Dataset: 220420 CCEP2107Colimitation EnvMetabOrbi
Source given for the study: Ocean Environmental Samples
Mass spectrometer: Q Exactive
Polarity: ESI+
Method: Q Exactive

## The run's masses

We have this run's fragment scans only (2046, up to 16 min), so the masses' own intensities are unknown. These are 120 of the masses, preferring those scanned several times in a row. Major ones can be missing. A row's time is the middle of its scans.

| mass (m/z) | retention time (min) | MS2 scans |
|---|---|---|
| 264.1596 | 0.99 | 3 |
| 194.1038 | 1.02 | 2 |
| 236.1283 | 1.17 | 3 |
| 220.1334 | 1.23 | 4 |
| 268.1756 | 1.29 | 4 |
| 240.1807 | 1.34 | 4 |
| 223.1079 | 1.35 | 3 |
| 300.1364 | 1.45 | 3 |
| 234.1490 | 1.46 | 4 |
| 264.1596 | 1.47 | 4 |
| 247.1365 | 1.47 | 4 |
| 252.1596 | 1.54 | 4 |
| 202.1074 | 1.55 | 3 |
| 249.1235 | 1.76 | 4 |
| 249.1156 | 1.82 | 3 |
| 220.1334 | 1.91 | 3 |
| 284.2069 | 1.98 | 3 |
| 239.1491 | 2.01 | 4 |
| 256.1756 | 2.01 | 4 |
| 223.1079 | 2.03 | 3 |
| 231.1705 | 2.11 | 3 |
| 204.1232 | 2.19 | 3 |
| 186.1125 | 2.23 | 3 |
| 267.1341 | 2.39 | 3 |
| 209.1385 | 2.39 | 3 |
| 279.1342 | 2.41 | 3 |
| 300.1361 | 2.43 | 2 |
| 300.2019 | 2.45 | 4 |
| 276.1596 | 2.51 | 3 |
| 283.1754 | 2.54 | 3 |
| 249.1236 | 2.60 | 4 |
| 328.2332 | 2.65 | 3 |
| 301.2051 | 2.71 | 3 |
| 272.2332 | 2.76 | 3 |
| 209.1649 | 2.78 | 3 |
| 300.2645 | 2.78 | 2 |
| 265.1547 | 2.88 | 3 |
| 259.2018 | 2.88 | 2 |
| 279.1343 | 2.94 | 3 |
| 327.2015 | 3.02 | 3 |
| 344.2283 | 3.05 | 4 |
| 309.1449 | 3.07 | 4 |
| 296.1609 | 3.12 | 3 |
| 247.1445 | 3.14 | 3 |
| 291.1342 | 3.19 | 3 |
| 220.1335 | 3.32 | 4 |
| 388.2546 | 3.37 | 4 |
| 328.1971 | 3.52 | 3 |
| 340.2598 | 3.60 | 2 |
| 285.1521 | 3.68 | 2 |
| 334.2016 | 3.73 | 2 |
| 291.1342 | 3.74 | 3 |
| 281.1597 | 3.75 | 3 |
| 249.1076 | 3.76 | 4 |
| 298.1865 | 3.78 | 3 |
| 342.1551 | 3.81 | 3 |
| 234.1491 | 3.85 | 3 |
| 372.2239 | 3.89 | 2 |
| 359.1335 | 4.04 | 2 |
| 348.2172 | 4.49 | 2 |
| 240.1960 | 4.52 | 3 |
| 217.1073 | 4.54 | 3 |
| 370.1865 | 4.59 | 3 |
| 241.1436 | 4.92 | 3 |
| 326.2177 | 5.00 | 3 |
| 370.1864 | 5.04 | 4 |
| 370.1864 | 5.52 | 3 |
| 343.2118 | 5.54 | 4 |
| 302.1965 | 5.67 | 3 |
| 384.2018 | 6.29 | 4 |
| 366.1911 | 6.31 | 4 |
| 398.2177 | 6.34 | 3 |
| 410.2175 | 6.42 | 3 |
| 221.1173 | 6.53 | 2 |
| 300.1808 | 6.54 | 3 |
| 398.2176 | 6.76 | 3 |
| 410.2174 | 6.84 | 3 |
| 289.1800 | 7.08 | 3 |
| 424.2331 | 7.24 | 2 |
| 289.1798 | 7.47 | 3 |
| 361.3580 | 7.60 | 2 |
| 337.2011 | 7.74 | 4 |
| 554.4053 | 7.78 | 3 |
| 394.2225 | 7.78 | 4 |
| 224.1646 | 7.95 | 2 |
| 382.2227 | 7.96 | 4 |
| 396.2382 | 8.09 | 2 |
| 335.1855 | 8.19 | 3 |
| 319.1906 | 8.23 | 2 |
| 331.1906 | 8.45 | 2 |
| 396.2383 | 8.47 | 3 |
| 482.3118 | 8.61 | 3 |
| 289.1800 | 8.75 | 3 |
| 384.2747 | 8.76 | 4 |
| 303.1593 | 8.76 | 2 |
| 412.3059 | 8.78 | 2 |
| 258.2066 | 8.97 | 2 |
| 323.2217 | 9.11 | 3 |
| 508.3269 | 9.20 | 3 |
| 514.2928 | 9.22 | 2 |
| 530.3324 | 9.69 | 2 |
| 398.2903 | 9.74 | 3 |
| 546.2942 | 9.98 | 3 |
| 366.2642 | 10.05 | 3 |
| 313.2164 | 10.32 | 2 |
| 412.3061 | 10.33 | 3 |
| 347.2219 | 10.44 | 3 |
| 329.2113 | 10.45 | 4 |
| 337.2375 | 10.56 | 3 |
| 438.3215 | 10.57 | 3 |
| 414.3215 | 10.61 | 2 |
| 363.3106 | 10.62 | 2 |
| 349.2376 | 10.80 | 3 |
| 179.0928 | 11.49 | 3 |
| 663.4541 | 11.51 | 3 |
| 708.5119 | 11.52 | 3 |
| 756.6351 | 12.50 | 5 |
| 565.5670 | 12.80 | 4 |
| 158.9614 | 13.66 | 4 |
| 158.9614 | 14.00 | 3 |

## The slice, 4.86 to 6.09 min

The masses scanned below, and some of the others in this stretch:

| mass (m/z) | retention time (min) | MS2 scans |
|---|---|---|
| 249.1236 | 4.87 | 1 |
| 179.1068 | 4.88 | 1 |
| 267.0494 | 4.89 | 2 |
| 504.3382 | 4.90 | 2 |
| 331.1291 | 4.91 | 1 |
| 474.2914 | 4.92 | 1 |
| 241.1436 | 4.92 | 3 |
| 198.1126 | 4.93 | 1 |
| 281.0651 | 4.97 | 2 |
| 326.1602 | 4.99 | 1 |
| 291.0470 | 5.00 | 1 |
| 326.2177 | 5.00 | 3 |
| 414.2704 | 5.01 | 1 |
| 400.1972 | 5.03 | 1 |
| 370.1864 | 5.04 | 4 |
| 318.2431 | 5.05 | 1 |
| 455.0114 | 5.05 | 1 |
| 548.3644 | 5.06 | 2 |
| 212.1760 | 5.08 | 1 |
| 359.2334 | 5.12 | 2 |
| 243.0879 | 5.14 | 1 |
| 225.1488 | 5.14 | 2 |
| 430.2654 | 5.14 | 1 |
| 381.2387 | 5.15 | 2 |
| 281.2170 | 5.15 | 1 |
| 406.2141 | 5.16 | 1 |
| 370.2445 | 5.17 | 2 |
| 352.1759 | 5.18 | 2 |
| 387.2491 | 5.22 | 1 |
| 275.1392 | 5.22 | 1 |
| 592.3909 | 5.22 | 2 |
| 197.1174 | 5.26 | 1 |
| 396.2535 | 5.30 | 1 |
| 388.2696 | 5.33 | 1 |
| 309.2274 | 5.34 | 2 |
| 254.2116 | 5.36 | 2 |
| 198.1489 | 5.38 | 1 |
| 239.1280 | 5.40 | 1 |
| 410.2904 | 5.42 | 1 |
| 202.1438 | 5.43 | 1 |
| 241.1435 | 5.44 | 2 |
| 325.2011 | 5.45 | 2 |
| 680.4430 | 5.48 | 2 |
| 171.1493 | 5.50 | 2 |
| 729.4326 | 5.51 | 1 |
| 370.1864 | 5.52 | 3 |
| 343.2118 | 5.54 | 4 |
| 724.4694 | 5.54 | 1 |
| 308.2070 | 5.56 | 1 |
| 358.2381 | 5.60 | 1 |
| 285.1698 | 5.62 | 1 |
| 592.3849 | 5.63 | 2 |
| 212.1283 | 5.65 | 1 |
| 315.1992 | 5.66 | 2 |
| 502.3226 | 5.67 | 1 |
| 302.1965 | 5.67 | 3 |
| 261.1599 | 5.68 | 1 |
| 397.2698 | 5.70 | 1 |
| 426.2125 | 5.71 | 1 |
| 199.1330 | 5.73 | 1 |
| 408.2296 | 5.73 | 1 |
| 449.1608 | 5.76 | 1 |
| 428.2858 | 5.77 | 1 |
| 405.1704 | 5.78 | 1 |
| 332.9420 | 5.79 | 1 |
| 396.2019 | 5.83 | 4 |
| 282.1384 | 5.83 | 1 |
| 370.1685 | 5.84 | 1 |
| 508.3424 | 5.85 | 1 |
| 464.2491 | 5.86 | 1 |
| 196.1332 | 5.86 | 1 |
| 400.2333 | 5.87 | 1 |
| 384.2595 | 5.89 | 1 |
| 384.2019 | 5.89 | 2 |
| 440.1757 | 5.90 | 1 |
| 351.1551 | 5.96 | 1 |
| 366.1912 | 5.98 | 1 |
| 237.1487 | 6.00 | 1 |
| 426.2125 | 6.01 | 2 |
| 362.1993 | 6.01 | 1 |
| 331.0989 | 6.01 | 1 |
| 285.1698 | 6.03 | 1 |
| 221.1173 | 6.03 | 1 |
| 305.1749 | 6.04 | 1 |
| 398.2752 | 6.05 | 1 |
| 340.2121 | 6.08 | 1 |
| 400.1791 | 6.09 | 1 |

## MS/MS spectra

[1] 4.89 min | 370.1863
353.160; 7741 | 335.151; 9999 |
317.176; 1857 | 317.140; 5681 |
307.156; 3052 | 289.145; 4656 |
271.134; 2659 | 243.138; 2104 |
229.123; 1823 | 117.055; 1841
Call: C18H28NO7+; most likely C18H24O7 as [M+NH4]+. No structure assigned.

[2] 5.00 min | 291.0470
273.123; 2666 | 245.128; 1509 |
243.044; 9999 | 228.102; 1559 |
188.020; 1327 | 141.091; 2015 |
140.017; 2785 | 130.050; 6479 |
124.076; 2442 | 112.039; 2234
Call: Tentative composition C10H15N2O4S2+. (p = 0.88).
Assigned peaks: 243.044 C9H11N2O4S+ loss of CH4S | 188.020 C7H10NOS2+ | 141.091 C8H13O2+ | 140.017 C6H6NOS+ | 130.050 C5H8NO3+ | 124.076 C7H10NO+ | 112.039 C5H6NO2+

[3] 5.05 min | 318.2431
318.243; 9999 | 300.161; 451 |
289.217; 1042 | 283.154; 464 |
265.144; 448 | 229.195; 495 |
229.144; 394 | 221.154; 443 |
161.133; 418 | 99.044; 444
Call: C20H32NO2+; most likely C20H31NO2 as [M+H]+. No structure assigned. (p = 0.75).
Assigned peaks: 318.243 C20H32NO2+ precursor | 289.217 C19H29O2+ loss of CH3N | 229.195 C17H25+ loss of C3H7NO2 | 221.154 C14H21O2+ loss of C6H11N | 161.133 C12H17+ | 99.044 C5H7O2+

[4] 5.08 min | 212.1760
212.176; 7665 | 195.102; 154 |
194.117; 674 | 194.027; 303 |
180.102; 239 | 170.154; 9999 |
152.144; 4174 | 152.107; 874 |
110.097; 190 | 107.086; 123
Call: C11H22N3O+; most likely C11H21N3O as [M+H]+. No structure assigned. (p = 0.81).
Assigned peaks: 212.176 C11H22N3O+ precursor | 170.154 C10H20NO+ loss of CH2N2 | 152.144 C10H18N+ loss of CH4N2O | 152.107 C9H14NO+ loss of C2H8N2

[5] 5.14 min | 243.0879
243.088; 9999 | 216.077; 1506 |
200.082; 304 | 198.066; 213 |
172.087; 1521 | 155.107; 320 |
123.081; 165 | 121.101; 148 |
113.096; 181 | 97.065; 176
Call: [M+H]+ of C12H10N4O2; probably lumichrome, Cc1cc2nc3[nH]c(=O)[nH]c(=O)c3nc2cc1C or a near isomer. (p = 0.87).
Assigned peaks: 243.088 C12H11N4O2+ precursor | 216.077 C11H10N3O2+ loss of HCN | 200.082 C11H10N3O+ loss of HNCO | 198.066 C11H8N3O+ loss of CH3NO | 172.087 C10H10N3+ loss of C2HNO2

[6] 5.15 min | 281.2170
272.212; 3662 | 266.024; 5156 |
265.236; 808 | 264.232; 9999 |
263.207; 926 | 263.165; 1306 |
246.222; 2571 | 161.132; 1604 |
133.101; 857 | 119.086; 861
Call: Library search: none. No confident formula.

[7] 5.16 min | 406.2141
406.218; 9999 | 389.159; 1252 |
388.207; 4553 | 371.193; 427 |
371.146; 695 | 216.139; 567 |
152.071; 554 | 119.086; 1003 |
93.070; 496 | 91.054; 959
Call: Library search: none. No confident formula. Low-mass fragments fit 152.071 C8H10NO2+, 119.086 C9H11+, 93.070 C7H9+, 91.054 C7H7+.

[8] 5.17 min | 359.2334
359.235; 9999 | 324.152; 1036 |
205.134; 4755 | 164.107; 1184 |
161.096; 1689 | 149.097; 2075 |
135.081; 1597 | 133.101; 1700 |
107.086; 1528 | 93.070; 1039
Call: C21H31N2O3+; most likely C21H30N2O3 as [M+H]+. No structure assigned. (p = 0.80).
Assigned peaks: 359.235 C21H31N2O3+ precursor | 205.134 C12H17N2O+ | 164.107 C10H14NO+ | 161.096 C11H13O+ | 149.097 C10H13O+ | 135.081 C9H11O+ | 107.086 C8H11+ | 93.070 C7H9+

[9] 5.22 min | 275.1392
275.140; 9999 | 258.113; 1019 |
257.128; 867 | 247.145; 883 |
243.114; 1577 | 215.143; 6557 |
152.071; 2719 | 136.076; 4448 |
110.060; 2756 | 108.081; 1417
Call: Ion formula C15H19N2O3+; adduct and structure open. (p = 0.94).
Assigned peaks: 275.140 C15H19N2O3+ precursor | 258.113 C15H16NO3+ loss of NH3 | 257.128 C15H17N2O2+ loss of H2O | 247.145 C14H19N2O2+ loss of CO | 243.114 C14H15N2O2+ loss of CH4O | 152.071 C8H10NO2+ | 136.076 C8H10NO+ | 110.060 C6H8NO+ | 108.081 C7H10N+

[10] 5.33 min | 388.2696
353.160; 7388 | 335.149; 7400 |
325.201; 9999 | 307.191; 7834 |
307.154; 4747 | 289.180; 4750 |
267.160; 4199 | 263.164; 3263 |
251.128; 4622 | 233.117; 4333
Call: Tentative composition C20H38NO6+. A better scan would help confirm this.

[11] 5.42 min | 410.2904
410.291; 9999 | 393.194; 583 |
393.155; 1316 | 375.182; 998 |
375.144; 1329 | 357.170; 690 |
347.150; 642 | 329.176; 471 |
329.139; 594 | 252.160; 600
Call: Tentative composition C23H40NO5+. The call may need more than this one scan.

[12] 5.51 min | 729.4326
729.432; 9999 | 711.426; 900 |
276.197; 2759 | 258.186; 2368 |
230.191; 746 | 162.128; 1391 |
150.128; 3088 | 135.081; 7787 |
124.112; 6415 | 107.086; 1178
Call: Tentative composition C40H61N2O10+. (p = 0.56).
Assigned peaks: 729.432 C40H61N2O10+ precursor | 276.197 C17H26NO2+ | 258.186 C17H24NO+ | 230.191 C16H24N+ | 162.128 C11H16N+ | 150.128 C10H16N+ | 135.081 C9H11O+ | 124.112 C8H14N+ | 107.086 C8H11+

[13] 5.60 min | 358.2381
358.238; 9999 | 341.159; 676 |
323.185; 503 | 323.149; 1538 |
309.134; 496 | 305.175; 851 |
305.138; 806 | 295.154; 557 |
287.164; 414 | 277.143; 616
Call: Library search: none. No confident formula.

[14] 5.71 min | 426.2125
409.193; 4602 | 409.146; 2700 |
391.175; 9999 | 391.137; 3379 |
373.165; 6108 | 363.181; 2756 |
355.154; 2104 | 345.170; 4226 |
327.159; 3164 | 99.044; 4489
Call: C21H32NO8+; most likely C21H28O8 as [M+NH4]+. No structure assigned. (p = 0.94).
Assigned peaks: 391.175 C21H27O7+ loss of H2O + NH3 | 373.165 C21H25O6+ loss of 2 H2O + NH3 | 363.181 C20H27O6+ loss of CH5NO2 | 355.154 C21H23O5+ | 345.170 C20H25O5+ | 327.159 C20H23O4+ | 99.044 C5H7O2+

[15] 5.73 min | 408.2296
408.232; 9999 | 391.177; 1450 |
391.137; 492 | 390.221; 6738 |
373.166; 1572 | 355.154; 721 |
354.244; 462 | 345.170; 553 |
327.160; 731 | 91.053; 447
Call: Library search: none. No confident formula.

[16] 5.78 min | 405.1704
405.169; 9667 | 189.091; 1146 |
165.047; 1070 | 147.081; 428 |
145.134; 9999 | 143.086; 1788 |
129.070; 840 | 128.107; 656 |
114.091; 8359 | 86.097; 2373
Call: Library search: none. No confident formula. Low-mass fragments fit 145.134 C7H17N2O+, 143.086 C11H11+, 129.070 C10H9+, 128.107 C7H14NO+, 114.091 C6H12NO+, 86.097 C5H12N+.

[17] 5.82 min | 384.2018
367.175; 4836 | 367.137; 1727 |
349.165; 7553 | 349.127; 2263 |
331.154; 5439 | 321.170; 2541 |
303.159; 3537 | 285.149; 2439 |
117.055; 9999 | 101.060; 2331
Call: C19H30NO7+; most likely C19H26O7 as [M+NH4]+. No structure assigned. (p = 0.97).
Assigned peaks: 367.175 C19H27O7+ loss of NH3 | 349.165 C19H25O6+ loss of H2O + NH3 | 331.154 C19H23O5+ loss of 2 H2O + NH3 | 321.170 C18H25O5+ loss of CH5NO2 | 303.159 C18H23O4+ | 285.149 C18H21O3+ | 117.055 C5H9O3+ | 101.060 C5H9O2+

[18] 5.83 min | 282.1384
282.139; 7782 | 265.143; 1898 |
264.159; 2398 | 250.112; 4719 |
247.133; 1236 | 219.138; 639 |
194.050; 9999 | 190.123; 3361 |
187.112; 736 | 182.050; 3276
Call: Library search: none. No confident formula. Precursor loses CH4O to 250.112.

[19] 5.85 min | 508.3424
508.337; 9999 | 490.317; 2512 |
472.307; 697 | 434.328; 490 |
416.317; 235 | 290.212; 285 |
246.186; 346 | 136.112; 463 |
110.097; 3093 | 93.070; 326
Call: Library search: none. No confident formula. Low-mass fragments fit 136.112 C9H14N+, 110.097 C7H12N+, 93.070 C7H9+.

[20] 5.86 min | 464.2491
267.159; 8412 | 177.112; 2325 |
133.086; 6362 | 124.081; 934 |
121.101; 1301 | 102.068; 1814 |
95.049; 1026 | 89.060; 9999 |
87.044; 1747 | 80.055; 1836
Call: C21H38NO10+; most likely C21H34O10 as [M+NH4]+. No structure assigned. (p = 0.88).
Assigned peaks: 267.159 C15H23O4+ | 177.112 C8H17O4+ | 95.049 C6H7O+ | 89.060 C4H9O2+ | 87.044 C4H7O2+

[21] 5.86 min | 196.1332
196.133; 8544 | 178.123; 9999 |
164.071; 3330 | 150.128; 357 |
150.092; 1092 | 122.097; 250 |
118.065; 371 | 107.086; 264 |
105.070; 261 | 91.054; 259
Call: Ion formula C11H18NO2+; adduct and structure open. (p = 1.00).
Assigned peaks: 196.133 C11H18NO2+ precursor | 178.123 C11H16NO+ loss of H2O | 150.092 C9H12NO+ loss of C2H6O

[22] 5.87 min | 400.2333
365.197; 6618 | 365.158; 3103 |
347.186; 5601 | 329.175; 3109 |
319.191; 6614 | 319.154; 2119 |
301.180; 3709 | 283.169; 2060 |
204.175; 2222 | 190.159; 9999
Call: Ion formula C20H34NO7+; adduct and structure open. (p = 0.94).
Assigned peaks: 365.197 C20H29O6+ loss of H2O + NH3 | 347.186 C20H27O5+ loss of 2 H2O + NH3 | 329.175 C20H25O4+ | 319.191 C19H27O4+ | 319.154 C18H23O5+ | 301.180 C19H25O3+ | 283.169 C19H23O2+ | 204.175 C14H22N+ | 190.159 C13H20N+

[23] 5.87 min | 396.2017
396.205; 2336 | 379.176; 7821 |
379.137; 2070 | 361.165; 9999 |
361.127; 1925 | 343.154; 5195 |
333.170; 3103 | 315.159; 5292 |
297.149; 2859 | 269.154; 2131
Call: C20H30NO7+; most likely C20H26O7 as [M+NH4]+. No structure assigned. (p = 0.98).
Assigned peaks: 396.205 C20H30NO7+ precursor | 379.176 C20H27O7+ loss of NH3 | 361.165 C20H25O6+ loss of H2O + NH3 | 343.154 C20H23O5+ loss of 2 H2O + NH3 | 333.170 C19H25O5+ loss of CH5NO2 | 315.159 C19H23O4+ | 297.149 C19H21O3+ | 269.154 C18H21O2+

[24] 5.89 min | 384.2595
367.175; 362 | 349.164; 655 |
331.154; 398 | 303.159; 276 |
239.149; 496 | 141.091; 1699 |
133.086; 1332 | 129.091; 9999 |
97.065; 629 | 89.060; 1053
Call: C17H38NO8+; most likely C17H34O8 as [M+NH4]+. No structure assigned. (p = 0.99).
Assigned peaks: 239.149 C10H23O6+ | 141.091 C8H13O2+ | 129.091 C7H13O2+ | 97.065 C6H9O+ | 89.060 C4H9O2+

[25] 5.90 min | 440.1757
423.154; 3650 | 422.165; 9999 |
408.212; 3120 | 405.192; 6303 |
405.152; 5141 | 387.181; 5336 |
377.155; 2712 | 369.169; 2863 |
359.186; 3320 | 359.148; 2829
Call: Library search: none. No confident formula. Precursor loses H2O to 422.165.

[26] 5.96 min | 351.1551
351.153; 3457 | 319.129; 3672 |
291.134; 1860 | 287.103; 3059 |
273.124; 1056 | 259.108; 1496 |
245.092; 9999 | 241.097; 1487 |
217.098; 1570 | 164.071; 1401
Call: Ion formula C17H23N2O6+; adduct and structure open. (p = 0.98).
Assigned peaks: 351.153 C17H23N2O6+ precursor | 319.129 C16H19N2O5+ loss of CH4O | 291.134 C15H19N2O4+ loss of C2H4O2 | 287.103 C15H15N2O4+ | 273.124 C15H17N2O3+ loss of C2H6O3 | 259.108 C14H15N2O3+ loss of C3H8O3 | 245.092 C13H13N2O3+ | 241.097 C14H13N2O2+ | 217.098 C12H13N2O2+ | 164.071 C9H10NO2+

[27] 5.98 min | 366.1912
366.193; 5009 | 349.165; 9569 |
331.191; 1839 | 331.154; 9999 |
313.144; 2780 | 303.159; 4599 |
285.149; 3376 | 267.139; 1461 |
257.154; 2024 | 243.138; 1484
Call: Ion formula C19H28NO6+; adduct and structure open. (p = 1.00).
Assigned peaks: 366.193 C19H28NO6+ precursor | 349.165 C19H25O6+ loss of NH3 | 331.154 C19H23O5+ loss of H2O + NH3 | 313.144 C19H21O4+ loss of 2 H2O + NH3 | 303.159 C18H23O4+ loss of CH5NO2 | 285.149 C18H21O3+ | 267.139 C18H19O2+ | 257.154 C17H21O2+ | 243.138 C16H19O2+

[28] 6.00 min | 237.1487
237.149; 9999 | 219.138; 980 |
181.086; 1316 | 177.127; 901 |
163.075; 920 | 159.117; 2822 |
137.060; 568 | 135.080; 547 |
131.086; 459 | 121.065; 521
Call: C14H21O3+; most likely C14H20O3 as [M+H]+. No structure assigned. (p = 0.90).
Assigned peaks: 237.149 C14H21O3+ precursor | 219.138 C14H19O2+ loss of H2O | 181.086 C10H13O3+ loss of C4H8 | 177.127 C12H17O+ loss of C2H4O2 | 163.075 C10H11O2+ loss of C4H10O | 159.117 C12H15+ loss of C2H6O3 | 137.060 C8H9O2+ | 135.080 C9H11O+ | 131.086 C10H11+ | 121.065 C8H9O+

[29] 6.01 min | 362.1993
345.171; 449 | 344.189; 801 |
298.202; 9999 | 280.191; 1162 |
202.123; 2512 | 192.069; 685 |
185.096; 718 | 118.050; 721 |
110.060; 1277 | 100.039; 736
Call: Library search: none. Formula candidates: C17H32NO5S+, score 0.82. Top candidate: [M+H]+ of C17H31NO5S. Assuming C17H32NO5S+: assigned ions: 344.189 C17H30NO4S+, 298.202 C16H28NO4+, 280.191 C16H26NO3+, 192.069 C7H14NO3S+, 185.096 C13H13O+, 118.050 C4H8NO3+, 110.060 C6H8NO+, 100.039 C4H6NO2+.

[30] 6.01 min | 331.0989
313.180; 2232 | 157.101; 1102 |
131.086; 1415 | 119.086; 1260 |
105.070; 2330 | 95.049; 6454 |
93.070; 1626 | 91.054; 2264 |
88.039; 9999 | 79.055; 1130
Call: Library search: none. No confident formula. Low-mass fragments fit 157.101 C12H13+, 131.086 C10H11+, 119.086 C9H11+, 105.070 C8H9+, 95.049 C6H7O+, 93.070 C7H9+, 91.054 C7H7+, 88.039 C3H6NO2+, 79.055 C6H7+.

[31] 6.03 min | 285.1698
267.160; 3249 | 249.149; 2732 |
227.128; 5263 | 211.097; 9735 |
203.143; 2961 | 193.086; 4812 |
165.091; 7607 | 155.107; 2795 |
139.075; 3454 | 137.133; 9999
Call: C15H25O5+; most likely C15H24O5 as [M+H]+. No structure assigned. (p = 0.93).
Assigned peaks: 267.160 C15H23O4+ loss of H2O | 249.149 C15H21O3+ loss of 2 H2O | 227.128 C12H19O4+ loss of C3H6O | 211.097 C11H15O4+ loss of C4H10O | 203.143 C14H19O+ | 165.091 C10H13O2+ | 155.107 C9H15O2+ | 139.075 C8H11O2+ | 137.133 C10H17+

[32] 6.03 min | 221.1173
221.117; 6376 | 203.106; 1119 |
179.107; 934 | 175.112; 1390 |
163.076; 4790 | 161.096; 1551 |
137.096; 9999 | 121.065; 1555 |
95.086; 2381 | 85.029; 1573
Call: Ion formula C13H17O3+; adduct and structure open. (p = 1.00).
Assigned peaks: 221.117 C13H17O3+ precursor | 179.107 C11H15O2+ loss of C2H2O | 175.112 C12H15O+ loss of CH2O2 | 163.076 C10H11O2+ loss of C3H6O | 161.096 C11H13O+ loss of C2H4O2 | 137.096 C9H13O+ loss of C4H4O2 | 121.065 C8H9O+ | 95.086 C7H11+ | 85.029 C4H5O2+

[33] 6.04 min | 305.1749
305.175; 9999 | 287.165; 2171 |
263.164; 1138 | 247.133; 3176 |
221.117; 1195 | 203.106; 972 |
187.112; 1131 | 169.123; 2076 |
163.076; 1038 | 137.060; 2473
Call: Ion formula C18H25O4+; adduct and structure open. Possibly formed in the source. (p = 0.99).
Assigned peaks: 305.175 C18H25O4+ precursor | 287.165 C18H23O3+ loss of H2O | 263.164 C16H23O3+ loss of C2H2O | 247.133 C15H19O3+ loss of C3H6O | 221.117 C13H17O3+ loss of C5H8O | 203.106 C13H15O2+ | 187.112 C13H15O+ | 169.123 C10H17O2+ | 163.076 C10H11O2+ | 137.060 C8H9O2+

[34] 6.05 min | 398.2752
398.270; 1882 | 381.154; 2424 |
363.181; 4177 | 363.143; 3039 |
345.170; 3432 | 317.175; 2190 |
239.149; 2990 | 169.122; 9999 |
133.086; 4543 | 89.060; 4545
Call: C18H40NO8+; most likely C18H36O8 as [M+NH4]+. No structure assigned.

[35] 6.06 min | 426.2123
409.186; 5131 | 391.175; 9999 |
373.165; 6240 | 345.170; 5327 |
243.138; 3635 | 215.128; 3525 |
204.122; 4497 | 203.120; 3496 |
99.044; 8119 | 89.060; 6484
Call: C21H32NO8+; most likely C21H28O8 as [M+NH4]+. No structure assigned. (p = 0.95).
Assigned peaks: 409.186 C21H29O8+ loss of NH3 | 391.175 C21H27O7+ loss of H2O + NH3 | 373.165 C21H25O6+ loss of 2 H2O + NH3 | 345.170 C20H25O5+ | 243.138 C16H19O2+ | 215.128 C11H19O4+ | 99.044 C5H7O2+ | 89.060 C4H9O2+

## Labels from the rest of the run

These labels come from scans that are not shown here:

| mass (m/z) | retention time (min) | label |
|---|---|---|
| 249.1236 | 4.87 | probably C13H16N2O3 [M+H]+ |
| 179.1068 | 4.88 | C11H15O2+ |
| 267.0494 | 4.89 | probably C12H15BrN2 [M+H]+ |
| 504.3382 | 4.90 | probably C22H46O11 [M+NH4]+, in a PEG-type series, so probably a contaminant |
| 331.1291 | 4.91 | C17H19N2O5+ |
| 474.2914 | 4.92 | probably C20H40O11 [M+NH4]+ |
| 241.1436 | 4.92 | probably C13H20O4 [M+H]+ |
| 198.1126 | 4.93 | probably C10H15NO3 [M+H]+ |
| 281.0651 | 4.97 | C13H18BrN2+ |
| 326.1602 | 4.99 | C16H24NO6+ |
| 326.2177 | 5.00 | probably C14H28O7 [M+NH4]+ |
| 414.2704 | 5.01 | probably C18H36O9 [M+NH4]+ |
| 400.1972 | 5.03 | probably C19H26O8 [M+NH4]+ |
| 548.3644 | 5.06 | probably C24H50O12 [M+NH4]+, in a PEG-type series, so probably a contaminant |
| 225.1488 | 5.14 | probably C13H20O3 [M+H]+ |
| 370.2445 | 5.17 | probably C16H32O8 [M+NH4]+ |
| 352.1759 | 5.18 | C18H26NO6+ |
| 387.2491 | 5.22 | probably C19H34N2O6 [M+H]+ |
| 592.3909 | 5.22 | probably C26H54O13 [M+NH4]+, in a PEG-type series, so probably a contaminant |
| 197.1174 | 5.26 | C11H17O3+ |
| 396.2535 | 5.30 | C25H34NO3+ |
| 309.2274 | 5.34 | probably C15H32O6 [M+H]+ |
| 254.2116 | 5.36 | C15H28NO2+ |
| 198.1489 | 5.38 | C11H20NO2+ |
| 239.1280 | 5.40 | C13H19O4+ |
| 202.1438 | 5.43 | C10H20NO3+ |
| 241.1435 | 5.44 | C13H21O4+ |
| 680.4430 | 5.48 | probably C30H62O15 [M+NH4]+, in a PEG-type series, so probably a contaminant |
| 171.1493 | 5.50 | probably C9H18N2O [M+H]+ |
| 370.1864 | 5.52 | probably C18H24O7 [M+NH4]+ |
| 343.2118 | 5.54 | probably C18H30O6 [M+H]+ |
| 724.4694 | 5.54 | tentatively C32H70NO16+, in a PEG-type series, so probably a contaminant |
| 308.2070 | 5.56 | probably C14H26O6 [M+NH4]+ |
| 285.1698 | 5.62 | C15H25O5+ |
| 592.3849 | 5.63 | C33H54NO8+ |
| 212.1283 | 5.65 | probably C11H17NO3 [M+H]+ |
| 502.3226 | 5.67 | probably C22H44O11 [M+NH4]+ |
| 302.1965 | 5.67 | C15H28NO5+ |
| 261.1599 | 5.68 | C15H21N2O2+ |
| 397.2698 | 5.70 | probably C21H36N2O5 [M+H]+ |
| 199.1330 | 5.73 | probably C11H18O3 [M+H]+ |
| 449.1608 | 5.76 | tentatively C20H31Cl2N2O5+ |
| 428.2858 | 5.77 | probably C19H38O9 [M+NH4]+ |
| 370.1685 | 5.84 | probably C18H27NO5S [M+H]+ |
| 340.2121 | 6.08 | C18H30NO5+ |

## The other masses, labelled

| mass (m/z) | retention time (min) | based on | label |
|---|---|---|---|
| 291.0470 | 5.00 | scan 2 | tentatively C10H15N2O4S2+ |
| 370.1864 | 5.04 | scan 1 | probably C18H24O7 [M+NH4]+ |
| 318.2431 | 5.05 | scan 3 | probably C20H31NO2 [M+H]+ |
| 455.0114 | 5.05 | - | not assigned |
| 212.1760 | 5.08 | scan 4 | probably C11H21N3O [M+H]+ |
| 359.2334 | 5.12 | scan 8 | probably C21H30N2O3 [M+H]+ |
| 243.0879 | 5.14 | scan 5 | likely lumichrome or an isomer, C12H10N4O2 [M+H]+ |
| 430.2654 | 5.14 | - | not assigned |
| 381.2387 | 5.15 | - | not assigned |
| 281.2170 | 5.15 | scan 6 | not assigned |
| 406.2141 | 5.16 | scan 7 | not assigned |
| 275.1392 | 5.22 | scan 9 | C15H19N2O3+ |
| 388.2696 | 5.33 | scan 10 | tentatively C20H38NO6+ |
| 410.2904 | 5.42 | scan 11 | tentatively C23H40NO5+ |
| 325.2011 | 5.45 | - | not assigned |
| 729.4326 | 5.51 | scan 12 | tentatively C40H61N2O10+ |
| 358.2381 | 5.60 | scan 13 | not assigned |
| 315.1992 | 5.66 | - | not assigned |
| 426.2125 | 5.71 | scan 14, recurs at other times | probably C21H28O8 [M+NH4]+ (perhaps background, or a peak's tail) |
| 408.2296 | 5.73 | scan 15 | not assigned |
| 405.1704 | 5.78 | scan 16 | not assigned |
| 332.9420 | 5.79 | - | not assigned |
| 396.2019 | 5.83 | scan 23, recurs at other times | probably C20H26O7 [M+NH4]+ (perhaps background, or a peak's tail) |
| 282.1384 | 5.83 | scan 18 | not assigned |
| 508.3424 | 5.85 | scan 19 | not assigned |
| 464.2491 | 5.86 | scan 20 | probably C21H34O10 [M+NH4]+ |
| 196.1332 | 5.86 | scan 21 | C11H18NO2+ |
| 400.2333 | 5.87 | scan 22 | C20H34NO7+ |
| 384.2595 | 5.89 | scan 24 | probably C17H34O8 [M+NH4]+ |
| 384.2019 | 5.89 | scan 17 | probably C19H26O7 [M+NH4]+ |
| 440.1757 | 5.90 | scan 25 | not assigned |
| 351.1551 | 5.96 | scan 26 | C17H23N2O6+ |
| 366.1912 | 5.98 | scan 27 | C19H28NO6+ |
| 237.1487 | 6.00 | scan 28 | probably C14H20O3 [M+H]+ |
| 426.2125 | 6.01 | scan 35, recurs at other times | probably C21H28O8 [M+NH4]+ (perhaps background, or a peak's tail) |
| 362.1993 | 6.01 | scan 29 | not assigned |
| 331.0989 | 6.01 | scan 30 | not assigned |
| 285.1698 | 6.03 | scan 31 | probably C15H24O5 [M+H]+ |
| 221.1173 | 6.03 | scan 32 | C13H17O3+ |
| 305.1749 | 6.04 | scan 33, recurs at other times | C18H25O4+ (perhaps background, or a peak's tail) |
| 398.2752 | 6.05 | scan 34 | probably C18H36O8 [M+NH4]+ |
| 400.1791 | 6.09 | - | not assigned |